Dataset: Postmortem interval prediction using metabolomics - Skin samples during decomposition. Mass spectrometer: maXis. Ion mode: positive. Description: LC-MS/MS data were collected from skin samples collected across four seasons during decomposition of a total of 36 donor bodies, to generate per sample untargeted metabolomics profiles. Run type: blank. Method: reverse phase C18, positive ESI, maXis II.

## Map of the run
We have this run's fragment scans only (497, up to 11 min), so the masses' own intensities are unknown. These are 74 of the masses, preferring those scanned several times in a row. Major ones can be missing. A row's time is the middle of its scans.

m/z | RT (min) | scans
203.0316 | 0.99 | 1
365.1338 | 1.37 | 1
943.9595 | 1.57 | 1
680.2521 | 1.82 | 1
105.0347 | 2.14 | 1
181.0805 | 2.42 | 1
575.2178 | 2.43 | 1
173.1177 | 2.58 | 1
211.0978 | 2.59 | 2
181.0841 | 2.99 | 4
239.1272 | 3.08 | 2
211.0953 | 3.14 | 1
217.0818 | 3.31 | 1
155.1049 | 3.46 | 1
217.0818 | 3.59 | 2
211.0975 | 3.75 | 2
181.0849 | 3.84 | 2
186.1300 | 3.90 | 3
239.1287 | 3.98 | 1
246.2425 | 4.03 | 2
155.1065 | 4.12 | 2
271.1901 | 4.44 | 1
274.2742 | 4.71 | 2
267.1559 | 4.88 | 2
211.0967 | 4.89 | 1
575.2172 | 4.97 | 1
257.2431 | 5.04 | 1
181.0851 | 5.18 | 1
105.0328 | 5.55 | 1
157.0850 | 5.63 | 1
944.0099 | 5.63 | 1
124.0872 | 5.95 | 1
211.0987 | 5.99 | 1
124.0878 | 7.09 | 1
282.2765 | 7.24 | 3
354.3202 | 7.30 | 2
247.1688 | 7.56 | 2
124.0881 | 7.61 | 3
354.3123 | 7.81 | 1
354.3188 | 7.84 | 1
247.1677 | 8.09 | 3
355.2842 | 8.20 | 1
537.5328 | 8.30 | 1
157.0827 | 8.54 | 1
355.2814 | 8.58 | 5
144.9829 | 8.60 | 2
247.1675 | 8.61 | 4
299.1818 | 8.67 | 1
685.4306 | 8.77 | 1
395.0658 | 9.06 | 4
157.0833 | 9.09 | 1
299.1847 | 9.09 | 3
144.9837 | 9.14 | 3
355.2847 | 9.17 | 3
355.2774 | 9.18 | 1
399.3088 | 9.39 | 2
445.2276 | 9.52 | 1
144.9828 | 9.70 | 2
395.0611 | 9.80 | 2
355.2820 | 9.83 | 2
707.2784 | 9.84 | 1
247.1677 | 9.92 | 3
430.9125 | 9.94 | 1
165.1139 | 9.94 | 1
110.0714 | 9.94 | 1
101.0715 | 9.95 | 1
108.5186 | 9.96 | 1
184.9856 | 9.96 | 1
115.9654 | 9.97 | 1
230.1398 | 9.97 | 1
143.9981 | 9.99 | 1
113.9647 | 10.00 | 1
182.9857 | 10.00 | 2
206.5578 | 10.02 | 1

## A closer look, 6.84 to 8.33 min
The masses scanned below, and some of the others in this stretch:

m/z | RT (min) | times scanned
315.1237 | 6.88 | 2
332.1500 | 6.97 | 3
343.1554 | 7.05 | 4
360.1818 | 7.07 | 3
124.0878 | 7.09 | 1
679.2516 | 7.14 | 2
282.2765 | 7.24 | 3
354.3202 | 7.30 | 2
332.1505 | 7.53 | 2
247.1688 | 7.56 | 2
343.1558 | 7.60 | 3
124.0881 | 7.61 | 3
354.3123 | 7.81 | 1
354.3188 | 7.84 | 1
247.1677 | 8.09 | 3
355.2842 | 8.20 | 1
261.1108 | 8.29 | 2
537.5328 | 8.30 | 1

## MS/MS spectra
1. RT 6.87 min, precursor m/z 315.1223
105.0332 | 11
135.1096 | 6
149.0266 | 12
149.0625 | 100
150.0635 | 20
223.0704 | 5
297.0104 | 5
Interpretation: Composition C18H19O5+; not identified further. A better scan would help confirm this. Much of the strong signal is not assigned to this ion.

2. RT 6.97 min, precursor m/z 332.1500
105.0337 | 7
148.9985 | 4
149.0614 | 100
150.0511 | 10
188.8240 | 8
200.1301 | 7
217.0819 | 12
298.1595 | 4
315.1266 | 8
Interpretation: Likely Diethylene glycol dibenzoate, O=C(OCCOCCOC(=O)c1ccccc1)c1ccccc1 (C18H18O5, [M+NH4]+). Estimated probability 0.83.
Peaks: 200.1301 = C10H18NO3+ | 149.0614 = C9H9O2+ (*CCOC(=O)c1ccccc1) | 105.0337 = C7H5O+ benzoyl
Possible structures for C18H18O5 [M+NH4]+ (probability): Diethylene glycol dibenzoate, O=C(OCCOCCOC(=O)c1ccccc1)c1ccccc1 83% | not listed 17%

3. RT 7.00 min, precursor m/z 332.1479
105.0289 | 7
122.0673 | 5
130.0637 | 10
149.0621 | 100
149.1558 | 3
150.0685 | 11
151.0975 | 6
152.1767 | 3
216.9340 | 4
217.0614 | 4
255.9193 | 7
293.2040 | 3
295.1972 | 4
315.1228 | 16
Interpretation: Likely formula C18H18O5 ([M+NH4]+, ion C18H22NO5+). Much of the strong signal is not assigned to this ion.

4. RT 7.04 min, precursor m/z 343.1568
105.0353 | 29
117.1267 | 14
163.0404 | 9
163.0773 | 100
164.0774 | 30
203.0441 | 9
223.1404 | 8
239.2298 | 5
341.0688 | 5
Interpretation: [M+H]+ of C20H22O5; best candidate, uncertain: Di(propylene glycol) dibenzoate, CC(COCC(C)OC(=O)c1ccccc1)OC(=O)c1ccccc1. A better scan would help confirm this. Estimated probability 0.53.
Peaks: 163.0773 = C10H11O2+ | 163.0404 = C9H7O3+ | 105.0353 = C7H5O+
Possible structures for C20H22O5 [M+H]+ (probability): Di(propylene glycol) dibenzoate, CC(COCC(C)OC(=O)c1ccccc1)OC(=O)c1ccccc1 53% | 2-(2-benzoyloxypropoxy)propyl benzoate, CC(COC(=O)c1ccccc1)OCC(C)OC(=O)c1ccccc1 6% | 3-(3-benzoyloxypropoxy)propyl benzoate, O=C(OCCCOCCCOC(=O)c1ccccc1)c1ccccc1 5% | not listed 36%

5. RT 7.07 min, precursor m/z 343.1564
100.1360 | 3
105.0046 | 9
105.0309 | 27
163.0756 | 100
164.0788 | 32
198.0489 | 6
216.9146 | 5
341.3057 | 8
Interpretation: Likely Di(propylene glycol) dibenzoate, CC(COCC(C)OC(=O)c1ccccc1)OC(=O)c1ccccc1 (C20H22O5, [M+H]+). A better scan would help confirm this. Estimated probability 0.72.
Peaks: 163.0756 = C10H11O2+ (*CC(C)OC(=O)c1ccccc1)
Possible structures for C20H22O5 [M+H]+ (probability): Di(propylene glycol) dibenzoate, CC(COCC(C)OC(=O)c1ccccc1)OC(=O)c1ccccc1 72% | 2-(2-benzoyloxypropoxy)propyl benzoate, CC(COC(=O)c1ccccc1)OCC(C)OC(=O)c1ccccc1 5% | not listed 23%

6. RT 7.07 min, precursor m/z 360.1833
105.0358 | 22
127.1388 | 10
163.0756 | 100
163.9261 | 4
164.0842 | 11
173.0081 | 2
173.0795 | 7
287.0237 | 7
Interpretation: [M+NH4]+ of C20H22O5; best candidate, uncertain: Di(propylene glycol) dibenzoate, CC(COCC(C)OC(=O)c1ccccc1)OC(=O)c1ccccc1. Estimated probability 0.62.
Peaks: 173.0795 = C8H13O4+ | 163.0756 = C10H11O2+
Possible structures for C20H22O5 [M+NH4]+ (probability): Di(propylene glycol) dibenzoate, CC(COCC(C)OC(=O)c1ccccc1)OC(=O)c1ccccc1 62% | 2-(2-benzoyloxypropoxy)propyl benzoate, CC(COC(=O)c1ccccc1)OCC(C)OC(=O)c1ccccc1 14% | 2-(1-benzoyloxypropan-2-yloxy)propyl benzoate, CC(COC(=O)c1ccccc1)OC(C)COC(=O)c1ccccc1 6% | 3-(3-benzoyloxypropoxy)propyl benzoate, O=C(OCCCOCCCOC(=O)c1ccccc1)c1ccccc1 4% | not listed 14%

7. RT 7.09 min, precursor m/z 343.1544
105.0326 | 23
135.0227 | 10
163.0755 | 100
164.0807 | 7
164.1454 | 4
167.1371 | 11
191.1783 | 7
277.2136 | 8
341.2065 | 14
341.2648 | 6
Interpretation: Likely Di(propylene glycol) dibenzoate, CC(COCC(C)OC(=O)c1ccccc1)OC(=O)c1ccccc1 (C20H22O5, [M+H]+). Estimated probability 0.80.
Peaks: 163.0755 = C10H11O2+ (*CC(C)OC(=O)c1ccccc1) | 105.0326 = C7H5O+ benzoyl
Possible structures for C20H22O5 [M+H]+ (probability): Di(propylene glycol) dibenzoate, CC(COCC(C)OC(=O)c1ccccc1)OC(=O)c1ccccc1 80% | 2-(2-benzoyloxypropoxy)propyl benzoate, CC(COC(=O)c1ccccc1)OCC(C)OC(=O)c1ccccc1 5% | 3-(3-benzoyloxypropoxy)propyl benzoate, O=C(OCCCOCCCOC(=O)c1ccccc1)c1ccccc1 5% | not listed 10%

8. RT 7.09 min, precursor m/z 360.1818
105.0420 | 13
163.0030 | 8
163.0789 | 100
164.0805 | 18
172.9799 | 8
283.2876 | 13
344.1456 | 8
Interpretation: Composition C20H26NO5+; not identified further. A better scan would help confirm this. Much of the strong signal is not assigned to this ion.

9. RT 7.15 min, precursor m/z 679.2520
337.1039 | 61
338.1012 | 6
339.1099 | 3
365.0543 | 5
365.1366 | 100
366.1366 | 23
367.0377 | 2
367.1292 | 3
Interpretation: Candidate ion formulas, none certain: C40H39O10+ 0.19.

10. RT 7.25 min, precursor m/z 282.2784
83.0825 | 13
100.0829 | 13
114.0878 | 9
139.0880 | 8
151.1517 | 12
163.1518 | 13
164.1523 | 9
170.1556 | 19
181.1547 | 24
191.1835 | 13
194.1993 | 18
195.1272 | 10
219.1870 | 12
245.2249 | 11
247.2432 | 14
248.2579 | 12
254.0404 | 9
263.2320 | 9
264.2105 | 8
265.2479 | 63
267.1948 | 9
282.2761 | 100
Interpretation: Best ion formula, uncertain: C18H36NO+.

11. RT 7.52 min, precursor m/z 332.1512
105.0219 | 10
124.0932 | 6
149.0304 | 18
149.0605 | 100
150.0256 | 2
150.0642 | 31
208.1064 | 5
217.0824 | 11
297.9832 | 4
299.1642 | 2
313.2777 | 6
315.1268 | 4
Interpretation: Likely formula C18H18O5 ([M+NH4]+, ion C18H22NO5+). A better scan would help confirm this. Estimated probability 0.71.
Peaks: 149.0605 = C9H9O2+
Possible structures for C18H18O5 [M+NH4]+ (probability): Diethylene glycol dibenzoate, O=C(OCCOCCOC(=O)c1ccccc1)c1ccccc1 32% | not listed 68%

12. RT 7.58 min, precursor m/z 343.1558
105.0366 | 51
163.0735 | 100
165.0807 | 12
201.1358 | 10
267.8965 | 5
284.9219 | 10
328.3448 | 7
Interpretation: Composition C20H23O5+; not identified further. A better scan would help confirm this. Much of the strong signal is not assigned to this ion.

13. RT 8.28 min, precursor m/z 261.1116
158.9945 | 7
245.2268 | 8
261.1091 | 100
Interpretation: Best ion formula, uncertain: C13H18NaO4+. Another ion of the same compound would help confirm this.

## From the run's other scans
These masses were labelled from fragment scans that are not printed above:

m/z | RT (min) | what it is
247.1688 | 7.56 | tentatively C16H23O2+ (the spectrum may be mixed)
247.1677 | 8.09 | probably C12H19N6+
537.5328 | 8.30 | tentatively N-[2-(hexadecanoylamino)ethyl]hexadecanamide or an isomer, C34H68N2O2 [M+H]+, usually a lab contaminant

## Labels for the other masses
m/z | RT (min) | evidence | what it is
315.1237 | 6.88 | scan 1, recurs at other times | probably C18H19O5+ (the spectrum may be mixed) (perhaps background, or a peak's tail)
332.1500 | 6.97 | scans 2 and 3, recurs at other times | likely Diethylene glycol dibenzoate, C18H18O5 [M+NH4]+, usually a lab contaminant (perhaps background, or a peak's tail)
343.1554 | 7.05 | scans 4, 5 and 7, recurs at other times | likely Di(propylene glycol) dibenzoate, C20H22O5 [M+H]+, usually a lab contaminant (perhaps background, or a peak's tail)
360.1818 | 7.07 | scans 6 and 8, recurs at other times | tentatively Di(propylene glycol) dibenzoate, C20H22O5 [M+NH4]+, usually a lab contaminant (perhaps background, or a peak's tail)
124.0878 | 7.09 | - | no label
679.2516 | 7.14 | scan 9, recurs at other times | no label (perhaps background, or a peak's tail)
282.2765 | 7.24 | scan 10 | tentatively C18H36NO+
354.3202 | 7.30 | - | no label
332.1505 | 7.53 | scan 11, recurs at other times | probably C18H18O5 [M+NH4]+ (perhaps background, or a peak's tail)
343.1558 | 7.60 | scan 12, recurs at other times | probably C20H23O5+ (the spectrum may be mixed) (perhaps background, or a peak's tail)
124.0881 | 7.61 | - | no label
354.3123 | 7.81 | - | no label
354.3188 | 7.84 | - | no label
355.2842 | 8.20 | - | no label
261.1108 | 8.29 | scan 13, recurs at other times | tentatively C13H18NaO4+ (perhaps background, or a peak's tail)